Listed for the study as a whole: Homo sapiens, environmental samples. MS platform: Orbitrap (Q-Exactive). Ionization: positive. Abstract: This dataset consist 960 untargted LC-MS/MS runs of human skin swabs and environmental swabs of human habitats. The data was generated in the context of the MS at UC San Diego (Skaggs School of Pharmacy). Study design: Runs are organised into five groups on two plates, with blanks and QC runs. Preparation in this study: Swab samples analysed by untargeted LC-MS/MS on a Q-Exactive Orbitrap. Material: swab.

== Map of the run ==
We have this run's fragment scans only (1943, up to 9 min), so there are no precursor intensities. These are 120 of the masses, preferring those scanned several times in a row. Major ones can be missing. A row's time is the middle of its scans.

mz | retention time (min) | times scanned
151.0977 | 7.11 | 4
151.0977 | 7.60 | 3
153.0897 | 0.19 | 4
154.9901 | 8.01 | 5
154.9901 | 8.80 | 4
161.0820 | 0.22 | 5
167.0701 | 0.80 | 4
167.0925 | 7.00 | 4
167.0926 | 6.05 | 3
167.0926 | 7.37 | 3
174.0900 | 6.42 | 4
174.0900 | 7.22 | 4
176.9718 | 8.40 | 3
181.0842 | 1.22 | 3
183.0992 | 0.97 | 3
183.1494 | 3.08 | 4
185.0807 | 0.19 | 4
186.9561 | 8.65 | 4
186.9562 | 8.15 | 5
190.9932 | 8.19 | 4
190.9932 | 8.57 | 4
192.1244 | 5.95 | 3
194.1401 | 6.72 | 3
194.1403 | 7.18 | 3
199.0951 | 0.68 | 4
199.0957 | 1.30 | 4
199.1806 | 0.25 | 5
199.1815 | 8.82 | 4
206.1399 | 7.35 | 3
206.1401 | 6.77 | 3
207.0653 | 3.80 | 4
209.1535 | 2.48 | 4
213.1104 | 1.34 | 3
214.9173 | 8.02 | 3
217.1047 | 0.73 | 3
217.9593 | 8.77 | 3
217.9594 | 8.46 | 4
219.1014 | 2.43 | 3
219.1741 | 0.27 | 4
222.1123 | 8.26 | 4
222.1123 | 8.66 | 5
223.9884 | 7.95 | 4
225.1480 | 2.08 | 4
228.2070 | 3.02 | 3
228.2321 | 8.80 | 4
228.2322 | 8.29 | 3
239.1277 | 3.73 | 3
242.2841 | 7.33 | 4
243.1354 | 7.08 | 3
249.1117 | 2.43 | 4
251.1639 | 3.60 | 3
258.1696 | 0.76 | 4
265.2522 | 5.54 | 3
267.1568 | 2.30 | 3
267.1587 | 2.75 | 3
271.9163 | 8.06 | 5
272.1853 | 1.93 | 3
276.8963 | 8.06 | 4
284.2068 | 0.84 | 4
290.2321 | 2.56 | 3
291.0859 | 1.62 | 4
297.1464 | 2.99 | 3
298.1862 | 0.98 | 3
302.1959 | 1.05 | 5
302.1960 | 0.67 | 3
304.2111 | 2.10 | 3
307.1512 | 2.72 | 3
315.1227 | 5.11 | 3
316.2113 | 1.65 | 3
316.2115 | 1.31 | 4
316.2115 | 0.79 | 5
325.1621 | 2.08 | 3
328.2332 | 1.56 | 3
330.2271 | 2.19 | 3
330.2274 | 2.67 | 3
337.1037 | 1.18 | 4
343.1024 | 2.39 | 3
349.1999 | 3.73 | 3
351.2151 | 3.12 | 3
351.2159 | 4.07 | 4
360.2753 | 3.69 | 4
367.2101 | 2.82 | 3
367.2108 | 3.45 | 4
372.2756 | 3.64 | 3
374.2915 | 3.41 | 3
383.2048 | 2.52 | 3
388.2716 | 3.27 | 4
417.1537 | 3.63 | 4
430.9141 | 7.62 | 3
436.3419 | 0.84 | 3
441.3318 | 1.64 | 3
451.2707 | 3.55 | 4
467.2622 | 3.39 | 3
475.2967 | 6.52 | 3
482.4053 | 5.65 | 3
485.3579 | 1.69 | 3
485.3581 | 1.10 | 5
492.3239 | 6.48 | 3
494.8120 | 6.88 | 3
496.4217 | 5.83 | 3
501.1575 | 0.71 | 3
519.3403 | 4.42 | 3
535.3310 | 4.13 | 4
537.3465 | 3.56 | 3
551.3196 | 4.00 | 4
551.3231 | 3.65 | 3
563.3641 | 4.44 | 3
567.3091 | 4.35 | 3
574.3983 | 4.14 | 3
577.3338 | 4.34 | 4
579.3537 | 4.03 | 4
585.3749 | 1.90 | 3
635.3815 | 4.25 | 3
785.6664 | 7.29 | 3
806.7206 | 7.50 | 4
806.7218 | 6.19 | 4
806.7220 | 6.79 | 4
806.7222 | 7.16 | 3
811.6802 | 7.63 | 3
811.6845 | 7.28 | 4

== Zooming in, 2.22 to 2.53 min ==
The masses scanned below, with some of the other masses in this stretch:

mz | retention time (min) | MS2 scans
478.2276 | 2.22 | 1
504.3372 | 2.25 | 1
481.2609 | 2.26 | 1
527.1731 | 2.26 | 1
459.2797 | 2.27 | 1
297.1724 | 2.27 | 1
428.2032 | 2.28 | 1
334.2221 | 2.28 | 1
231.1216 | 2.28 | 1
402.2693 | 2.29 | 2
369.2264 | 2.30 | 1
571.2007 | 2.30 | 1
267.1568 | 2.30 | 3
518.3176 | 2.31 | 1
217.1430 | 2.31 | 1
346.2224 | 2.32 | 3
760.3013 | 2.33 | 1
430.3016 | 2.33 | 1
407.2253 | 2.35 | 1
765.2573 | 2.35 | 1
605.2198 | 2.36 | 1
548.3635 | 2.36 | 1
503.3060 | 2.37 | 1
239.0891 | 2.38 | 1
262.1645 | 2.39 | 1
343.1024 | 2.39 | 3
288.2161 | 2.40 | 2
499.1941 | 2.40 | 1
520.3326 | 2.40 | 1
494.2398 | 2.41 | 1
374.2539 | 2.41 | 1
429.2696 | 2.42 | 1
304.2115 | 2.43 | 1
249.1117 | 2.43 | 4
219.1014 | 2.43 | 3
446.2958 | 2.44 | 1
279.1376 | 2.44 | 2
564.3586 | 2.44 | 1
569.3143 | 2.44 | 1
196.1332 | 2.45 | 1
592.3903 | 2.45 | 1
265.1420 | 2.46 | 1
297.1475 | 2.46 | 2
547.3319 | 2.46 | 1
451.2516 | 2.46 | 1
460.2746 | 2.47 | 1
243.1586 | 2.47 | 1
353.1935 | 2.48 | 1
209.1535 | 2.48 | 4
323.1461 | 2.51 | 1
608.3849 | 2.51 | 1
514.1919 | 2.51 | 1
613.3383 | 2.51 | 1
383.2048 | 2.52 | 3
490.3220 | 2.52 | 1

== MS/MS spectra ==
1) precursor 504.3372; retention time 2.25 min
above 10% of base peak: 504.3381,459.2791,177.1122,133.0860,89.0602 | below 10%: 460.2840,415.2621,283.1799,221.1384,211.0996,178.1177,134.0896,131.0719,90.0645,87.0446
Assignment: [M+NH4]+ of C22H46O11; best candidate, uncertain: CCOCCOCCOCCOCCOCCOCCOCCOCCOCCOCCO. Likely class: Organooxygen compounds.
Chance of each structure for C22H46O11 [M+NH4]+: 0.64 CCOCCOCCOCCOCCOCCOCCOCCOCCOCCOCCO | 0.03 OCCOCCOCCOCCOCCCCOCCOCCOCCOCCOCCO | 0.33 none of these

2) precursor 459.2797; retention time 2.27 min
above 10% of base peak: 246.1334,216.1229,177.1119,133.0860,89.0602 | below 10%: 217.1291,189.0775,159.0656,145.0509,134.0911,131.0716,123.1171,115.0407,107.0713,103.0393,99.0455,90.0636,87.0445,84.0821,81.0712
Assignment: Peaks explained: 177.1119 C8H17O4+, 133.0860 C6H13O3+, 123.1171 C9H15+, 103.0393 C4H7O3+, 89.0602 C4H9O2+, 87.0445 C4H7O2+. [M+H]+ of C20H42O11, probably decaethylene glycol, OCCOCCOCCOCCOCCOCCOCCOCCOCCOCCO. Likely class: Organooxygen compounds.
Chance of each structure for C20H42O11 [M+H]+: 0.87 decaethylene glycol, OCCOCCOCCOCCOCCOCCOCCOCCOCCOCCO | 0.13 none of these

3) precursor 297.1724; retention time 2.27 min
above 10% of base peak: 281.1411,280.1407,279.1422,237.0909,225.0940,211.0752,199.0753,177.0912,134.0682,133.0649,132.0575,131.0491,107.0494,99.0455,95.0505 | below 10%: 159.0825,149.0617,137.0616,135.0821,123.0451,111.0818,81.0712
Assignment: Fragments with one fitting formula: 107.0494 C7H7O+. Formula candidates: C16H26ClN2O+ 0.14. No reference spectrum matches.

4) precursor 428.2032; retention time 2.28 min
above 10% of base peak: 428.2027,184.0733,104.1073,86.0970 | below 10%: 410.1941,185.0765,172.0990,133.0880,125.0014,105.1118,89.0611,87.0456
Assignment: Likely the lipid LPC 9:1;O2 (C17H34NO9P, [M+H]+).

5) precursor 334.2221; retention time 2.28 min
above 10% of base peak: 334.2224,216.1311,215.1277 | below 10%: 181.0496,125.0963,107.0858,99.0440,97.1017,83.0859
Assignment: Ion formula C16H32NO6+; adduct and structure open. This scan alone may not settle the call.

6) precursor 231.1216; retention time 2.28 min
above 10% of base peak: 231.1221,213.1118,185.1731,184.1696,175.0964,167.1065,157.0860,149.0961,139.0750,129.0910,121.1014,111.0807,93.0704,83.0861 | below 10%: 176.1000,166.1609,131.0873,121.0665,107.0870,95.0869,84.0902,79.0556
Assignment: Precursor loses H2O to 213.1118, CH2O2 + H2O to 167.1065. Ion C11H19O5+, likely [M+H]+ of C11H18O5; structure open.
Chance of each structure for C11H18O5 [M+H]+: 0.23 8-(oxiran-2-ylmethoxy)-8-oxooctanoic acid, O=C(O)CCCCCCC(=O)OCC1CO1 | 0.77 none of these

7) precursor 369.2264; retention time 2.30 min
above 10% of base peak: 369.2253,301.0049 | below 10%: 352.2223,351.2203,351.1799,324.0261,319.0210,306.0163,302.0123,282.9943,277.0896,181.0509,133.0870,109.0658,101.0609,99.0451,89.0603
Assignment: Best ion formula, uncertain: C18H34NaO6+. This scan alone may not settle the call.

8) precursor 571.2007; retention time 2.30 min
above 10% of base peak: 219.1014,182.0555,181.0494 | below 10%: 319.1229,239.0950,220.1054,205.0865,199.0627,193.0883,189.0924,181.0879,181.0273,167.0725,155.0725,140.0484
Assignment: Ion C26H35O14+, likely [M+H]+ of C26H34O14; structure open.

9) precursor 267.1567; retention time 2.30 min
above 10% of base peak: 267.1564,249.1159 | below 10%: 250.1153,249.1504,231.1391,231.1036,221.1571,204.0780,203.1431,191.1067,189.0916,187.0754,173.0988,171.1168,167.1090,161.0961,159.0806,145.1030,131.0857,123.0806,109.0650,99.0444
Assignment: Best ion formula, uncertain: C13H24NaO4+. This spectrum alone may not be enough to confirm it.

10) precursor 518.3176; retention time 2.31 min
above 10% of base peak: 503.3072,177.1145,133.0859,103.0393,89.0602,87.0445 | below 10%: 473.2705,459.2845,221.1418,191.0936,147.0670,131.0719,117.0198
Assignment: Ion formula C22H48NO12+; adduct and structure open.

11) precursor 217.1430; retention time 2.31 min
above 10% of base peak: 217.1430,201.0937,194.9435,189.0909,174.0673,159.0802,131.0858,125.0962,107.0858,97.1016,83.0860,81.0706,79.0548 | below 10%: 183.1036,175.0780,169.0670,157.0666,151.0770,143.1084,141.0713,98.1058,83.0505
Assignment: Assigned product ions: 125.0962 C8H13O+, 107.0858 C8H11+, 97.1016 C7H13+. Ion C11H21O4+, likely [M+H]+ of C11H20O4; structure open.

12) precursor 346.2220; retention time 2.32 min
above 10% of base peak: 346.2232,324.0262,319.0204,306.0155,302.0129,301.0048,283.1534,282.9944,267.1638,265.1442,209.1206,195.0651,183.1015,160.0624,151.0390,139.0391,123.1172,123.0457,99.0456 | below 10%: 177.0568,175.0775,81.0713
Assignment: Best ion formula, uncertain: C17H32NO6+. This scan alone may not settle the call. Some main peaks are unassigned, so the spectrum may be mixed.

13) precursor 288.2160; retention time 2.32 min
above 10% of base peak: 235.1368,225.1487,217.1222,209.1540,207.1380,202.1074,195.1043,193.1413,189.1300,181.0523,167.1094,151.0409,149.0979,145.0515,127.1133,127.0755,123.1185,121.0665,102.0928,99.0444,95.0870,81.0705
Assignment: Ion formula C15H30NO4+; adduct and structure open. This scan alone may not settle the call.

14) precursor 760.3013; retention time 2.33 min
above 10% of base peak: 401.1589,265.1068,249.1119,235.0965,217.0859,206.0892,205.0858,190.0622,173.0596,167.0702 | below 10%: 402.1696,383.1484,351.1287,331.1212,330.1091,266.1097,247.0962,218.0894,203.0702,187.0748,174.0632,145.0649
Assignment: Fragment formulas: 205.0858 C12H13O3+, 173.0596 C11H9O2+. Eleutheroside E, C34H46O18, [M+NH4]+, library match (level 2). SMILES COc1cc(C2OCC3C(c4cc(OC)c(OC5OC(CO)C(O)C(O)C5O)c(OC)c4)OCC23)cc(OC)c1OC1OC(CO)C(O)C(O)C1O Isomers are not excluded.

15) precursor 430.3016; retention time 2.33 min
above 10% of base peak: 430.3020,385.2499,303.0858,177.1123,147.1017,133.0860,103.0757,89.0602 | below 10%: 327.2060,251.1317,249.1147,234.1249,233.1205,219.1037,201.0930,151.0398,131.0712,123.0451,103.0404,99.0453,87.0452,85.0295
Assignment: Fragments with one fitting formula: 147.1017 C7H15O3+, 133.0860 C6H13O3+, 131.0712 C6H11O3+, 103.0757 C5H11O2+, 89.0602 C4H9O2+. Possible markers: 133.0860 (polyethylene glycol unit), 89.0602 (polyethylene glycol unit). No formula scored well. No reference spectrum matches.

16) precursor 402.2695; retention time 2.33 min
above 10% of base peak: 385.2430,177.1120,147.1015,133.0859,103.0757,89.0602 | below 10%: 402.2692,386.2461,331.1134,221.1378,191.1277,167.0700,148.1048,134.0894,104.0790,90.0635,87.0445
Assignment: Precursor loses NH3 to 385.2430. [M+NH4]+ of C17H36O9, probably COCCOCCOCCOCCOCCOCCOCCOCCO. Likely class: Organooxygen compounds.
Chance of each structure for C17H36O9 [M+NH4]+: 0.77 COCCOCCOCCOCCOCCOCCOCCOCCO | 0.23 none of these

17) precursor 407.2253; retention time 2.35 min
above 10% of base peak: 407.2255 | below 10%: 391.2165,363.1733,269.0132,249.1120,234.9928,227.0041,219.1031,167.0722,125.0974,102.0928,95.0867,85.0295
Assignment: Comes out with scan 16, and together they fit one molecule, C17H36O9, as [M+NH4]+ there and [M+Na]+ here. So this ion is probably C17H36NaO9+.

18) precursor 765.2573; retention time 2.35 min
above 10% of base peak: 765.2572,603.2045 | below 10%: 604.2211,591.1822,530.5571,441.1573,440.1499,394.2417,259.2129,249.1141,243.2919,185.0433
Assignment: Elutes with scan 14, and the two masses fit one molecule, C34H46O18, as [M+NH4]+ there and [M+Na]+ here. Precursor loses C6H10O5 to 603.2045. Tentatively Eleutheroside E, COc1cc(C2OCC3C(c4cc(OC)c(OC5OC(CO)C(O)C(O)C5O)c(OC)c4)OCC23)cc(OC)c1OC1OC(CO)C(O)C(O)C1O or a related isomer (C34H46O18, [M+Na]+).

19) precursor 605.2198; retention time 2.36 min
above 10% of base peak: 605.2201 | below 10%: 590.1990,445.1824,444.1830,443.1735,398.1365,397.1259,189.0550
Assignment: Likely Lyoniresinol 9'-glucoside, COc1cc(C2c3c(cc(OC)c(O)c3OC)CC(CO)C2COC2OC(CO)C(O)C(O)C2O)cc(OC)c1O or a close isomer (C28H38O13, [M+Na]+). Likely class: Lignan glycosides.

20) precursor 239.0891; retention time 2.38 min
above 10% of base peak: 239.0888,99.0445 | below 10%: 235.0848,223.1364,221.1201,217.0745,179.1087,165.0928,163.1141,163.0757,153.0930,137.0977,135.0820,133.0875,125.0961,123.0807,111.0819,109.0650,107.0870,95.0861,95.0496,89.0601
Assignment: Ion formula C10H16NaO5+; adduct and structure open. This ion alone may not settle the call.

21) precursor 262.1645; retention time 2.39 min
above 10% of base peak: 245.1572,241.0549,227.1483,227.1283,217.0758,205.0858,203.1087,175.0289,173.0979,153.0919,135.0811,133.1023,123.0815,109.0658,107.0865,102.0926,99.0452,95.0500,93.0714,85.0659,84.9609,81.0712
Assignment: Precursor loses H2O + NH3 to 227.1283. Fragment formulas: 123.0815 C8H11O+, 107.0865 C8H11+, 99.0452 C5H7O2+. Best ion formula, uncertain: C12H24NO5+.

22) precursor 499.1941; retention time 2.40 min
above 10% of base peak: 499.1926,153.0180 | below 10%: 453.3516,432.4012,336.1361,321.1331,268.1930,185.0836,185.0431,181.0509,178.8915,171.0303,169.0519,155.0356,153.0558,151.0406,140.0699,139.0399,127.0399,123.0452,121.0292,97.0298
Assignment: Ion formula C25H32NaO9+; adduct and structure open. This scan alone may not settle the call.

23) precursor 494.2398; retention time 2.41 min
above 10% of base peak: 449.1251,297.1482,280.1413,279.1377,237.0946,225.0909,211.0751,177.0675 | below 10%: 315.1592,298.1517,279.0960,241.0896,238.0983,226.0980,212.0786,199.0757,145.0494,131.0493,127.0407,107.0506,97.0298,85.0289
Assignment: Ion C25H36NO9+, likely [M+NH4]+ of C25H32O9; structure open. Some main peaks are unassigned, so the spectrum may be mixed.

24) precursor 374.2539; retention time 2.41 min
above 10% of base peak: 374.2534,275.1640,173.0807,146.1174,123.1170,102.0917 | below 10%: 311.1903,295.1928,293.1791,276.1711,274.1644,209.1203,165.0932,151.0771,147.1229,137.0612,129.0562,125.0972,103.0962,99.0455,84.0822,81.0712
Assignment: Ion C19H36NO6+, likely [M+H]+ of C19H35NO6; structure open.
Chance of each structure for C19H35NO6 [M+H]+: 0.09 CCOC(=O)CCC(=O)OCCOCCN1C(C)(C)CC(O)CC1(C)C (in silico) | 0.04 CCOC(=O)CCC(=O)OC(C)C1C(O)CC(C)(C)N(CCO)C1(C)C | 0.87 none of these

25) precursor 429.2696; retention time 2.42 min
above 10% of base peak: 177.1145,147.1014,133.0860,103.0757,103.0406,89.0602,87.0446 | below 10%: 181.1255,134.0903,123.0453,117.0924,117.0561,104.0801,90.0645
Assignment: Peaks explained: 103.0757 C5H11O2+, 89.0602 C4H9O2+. [M+H]+ of C19H40O10, probably nonaethylene glycol monomethyl ether, COCCOCCOCCOCCOCCOCCOCCOCCOCCO. Likely class: Organooxygen compounds.
Chance of each structure for C19H40O10 [M+H]+: 0.76 nonaethylene glycol monomethyl ether, COCCOCCOCCOCCOCCOCCOCCOCCOCCO | 0.24 none of these

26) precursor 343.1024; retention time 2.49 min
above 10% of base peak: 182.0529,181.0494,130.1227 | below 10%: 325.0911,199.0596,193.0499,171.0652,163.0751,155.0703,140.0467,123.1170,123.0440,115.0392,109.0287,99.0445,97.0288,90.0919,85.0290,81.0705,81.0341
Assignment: Precursor loses C6H10O5 to 181.0494. Assigned ions: 325.0911 C15H17O8+, 181.0494 C9H9O4+, 155.0703 C8H11O3+, 123.1170 C9H15+. Tentatively COc1cc(C(=O)OCC2OC(O)C(O)C(O)C2O)cc(OC)c1O or a related isomer (C15H20O10, [M+H-H2O]+).
Chance of each structure for C15H20O10 [M+H-H2O]+: 0.38 COc1cc(C(=O)OCC2OC(O)C(O)C(O)C2O)cc(OC)c1O | 0.06 Benzoic acid + 1O, 2MeO, O-Hex, COc1cc(C(=O)OC2OC(CO)C(O)C(O)C2O)cc(OC)c1O | 0.56 none of these

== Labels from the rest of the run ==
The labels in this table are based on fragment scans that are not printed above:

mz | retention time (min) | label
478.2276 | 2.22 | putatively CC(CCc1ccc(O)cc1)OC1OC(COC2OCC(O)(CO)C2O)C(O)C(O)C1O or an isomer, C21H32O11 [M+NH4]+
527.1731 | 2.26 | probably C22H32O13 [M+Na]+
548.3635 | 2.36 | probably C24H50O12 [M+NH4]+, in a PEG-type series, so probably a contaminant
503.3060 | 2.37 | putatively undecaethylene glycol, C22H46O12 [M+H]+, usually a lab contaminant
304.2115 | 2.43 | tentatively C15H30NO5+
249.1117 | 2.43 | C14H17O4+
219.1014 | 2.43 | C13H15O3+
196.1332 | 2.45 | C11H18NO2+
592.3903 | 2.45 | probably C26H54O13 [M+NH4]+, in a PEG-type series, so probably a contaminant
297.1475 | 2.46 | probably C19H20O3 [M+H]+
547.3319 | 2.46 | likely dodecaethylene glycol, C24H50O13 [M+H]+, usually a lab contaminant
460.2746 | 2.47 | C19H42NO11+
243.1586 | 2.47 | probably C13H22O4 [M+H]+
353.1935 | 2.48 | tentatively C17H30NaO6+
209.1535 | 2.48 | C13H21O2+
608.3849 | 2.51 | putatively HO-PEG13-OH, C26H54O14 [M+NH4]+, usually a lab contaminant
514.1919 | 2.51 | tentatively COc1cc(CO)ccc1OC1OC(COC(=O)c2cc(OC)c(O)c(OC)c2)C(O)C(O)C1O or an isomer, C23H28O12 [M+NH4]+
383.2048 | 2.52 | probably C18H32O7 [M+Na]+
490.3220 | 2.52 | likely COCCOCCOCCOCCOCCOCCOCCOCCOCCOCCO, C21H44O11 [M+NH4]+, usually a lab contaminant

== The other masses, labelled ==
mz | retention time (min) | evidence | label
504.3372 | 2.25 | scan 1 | tentatively CCOCCOCCOCCOCCOCCOCCOCCOCCOCCOCCO, C22H46O11 [M+NH4]+, usually a lab contaminant
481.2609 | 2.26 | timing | probably [M+Na]+ of the molecule that gives 459.2797 (likely decaethylene glycol), usually a lab contaminant
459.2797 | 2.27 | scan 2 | likely decaethylene glycol, C20H42O11 [M+H]+, usually a lab contaminant
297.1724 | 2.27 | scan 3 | unlabelled
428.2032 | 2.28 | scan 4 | likely LPC 9:1;O2, C17H34NO9P [M+H]+
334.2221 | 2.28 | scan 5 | probably C16H32NO6+
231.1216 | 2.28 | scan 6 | probably C11H18O5 [M+H]+
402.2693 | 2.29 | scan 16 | likely COCCOCCOCCOCCOCCOCCOCCOCCO, C17H36O9 [M+NH4]+, usually a lab contaminant
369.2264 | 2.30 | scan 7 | tentatively C18H34NaO6+
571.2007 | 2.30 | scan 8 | probably C26H34O14 [M+H]+
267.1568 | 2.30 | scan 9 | tentatively C13H24NaO4+
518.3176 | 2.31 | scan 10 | C22H48NO12+
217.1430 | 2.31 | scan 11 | probably C11H20O4 [M+H]+
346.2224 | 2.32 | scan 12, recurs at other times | tentatively C17H32NO6+ (the spectrum may be mixed) (perhaps background, or a peak's tail)
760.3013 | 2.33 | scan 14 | putatively Eleutheroside E or an isomer, C34H46O18 [M+NH4]+
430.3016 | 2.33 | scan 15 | unlabelled
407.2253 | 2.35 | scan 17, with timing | probably [M+Na]+ of the molecule that gives 402.2693 (likely COCCOCCOCCOCCOCCOCCOCCOCCO), usually a lab contaminant
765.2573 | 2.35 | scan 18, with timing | probably [M+Na]+ of the molecule that gives 760.3013 (putatively Eleutheroside E or an isomer)
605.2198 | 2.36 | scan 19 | likely Lyoniresinol 9'-glucoside or an isomer, C28H38O13 [M+Na]+
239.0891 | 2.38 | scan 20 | probably C10H16NaO5+
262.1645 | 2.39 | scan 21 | tentatively C12H24NO5+
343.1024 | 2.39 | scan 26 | tentatively COc1cc(C(=O)OCC2OC(O)C(O)C(O)C2O)cc(OC)c1O or an isomer, C15H20O10 [M+H-H2O]+
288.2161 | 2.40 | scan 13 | probably C15H30NO4+
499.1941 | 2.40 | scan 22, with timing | probably [M+Na]+ of the molecule that gives 494.2398 (C25H32O9)
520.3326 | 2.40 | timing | probably [M+NH4]+ of the molecule that gives 503.3060 (putatively undecaethylene glycol), usually a lab contaminant
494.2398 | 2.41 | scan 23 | probably C25H32O9 [M+NH4]+ (the spectrum may be mixed)
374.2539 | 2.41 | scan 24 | probably C19H35NO6 [M+H]+
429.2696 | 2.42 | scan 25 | likely nonaethylene glycol monomethyl ether, C19H40O10 [M+H]+, usually a lab contaminant
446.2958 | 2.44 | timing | probably [M+NH4]+ of the molecule that gives 429.2696 (likely nonaethylene glycol monomethyl ether), usually a lab contaminant
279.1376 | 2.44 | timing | probably [M+H-H2O]+ of the molecule that gives 297.1475 (C19H20O3)
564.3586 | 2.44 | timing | probably [M+NH4]+ of the molecule that gives 547.3319 (likely dodecaethylene glycol), usually a lab contaminant
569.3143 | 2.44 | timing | probably [M+Na]+ of the molecule that gives 547.3319 (likely dodecaethylene glycol), usually a lab contaminant
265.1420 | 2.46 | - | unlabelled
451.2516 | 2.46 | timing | probably [M+Na]+ of the molecule that gives 429.2696 (likely nonaethylene glycol monomethyl ether), usually a lab contaminant
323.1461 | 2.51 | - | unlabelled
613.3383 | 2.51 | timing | probably [M+Na]+ of the molecule that gives 608.3849 (putatively HO-PEG13-OH), usually a lab contaminant

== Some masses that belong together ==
- At 2.27 min, 2 masses probably come from one molecule, likely decaethylene glycol (C20H42O11), usually a lab contaminant: 459.2797 [M+H]+ and 481.2609 [M+Na]+.
- At 2.29 min, 2 masses probably come from one molecule, likely COCCOCCOCCOCCOCCOCCOCCOCCO (C17H36O9), usually a lab contaminant: 402.2693 [M+NH4]+ and 407.2253 [M+Na]+.
- At 2.33 min, 2 masses probably come from one molecule, putatively Eleutheroside E or an isomer (C34H46O18): 760.3013 [M+NH4]+ and 765.2573 [M+Na]+.
- At 2.37 min, 2 masses probably come from one molecule, putatively undecaethylene glycol (C22H46O12), usually a lab contaminant: 503.3060 [M+H]+ and 520.3326 [M+NH4]+.
- At 2.41 min, 2 masses probably come from one molecule, C25H32O9: 494.2398 [M+NH4]+ and 499.1941 [M+Na]+.
- At 2.42 min, 3 masses probably come from one molecule, likely nonaethylene glycol monomethyl ether (C19H40O10), usually a lab contaminant: 429.2696 [M+H]+, 451.2516 [M+Na]+ and 446.2958 [M+NH4]+.
- At 2.46 min, 2 masses probably come from one molecule, C19H20O3: 297.1475 [M+H]+ and 279.1376 [M+H-H2O]+.
- At 2.46 min, 3 masses probably come from one molecule, likely dodecaethylene glycol (C24H50O13), usually a lab contaminant: 547.3319 [M+H]+, 569.3143 [M+Na]+ and 564.3586 [M+NH4]+.
- At 2.51 min, 2 masses probably come from one molecule, putatively HO-PEG13-OH (C26H54O14), usually a lab contaminant: 608.3849 [M+NH4]+ and 613.3383 [M+Na]+.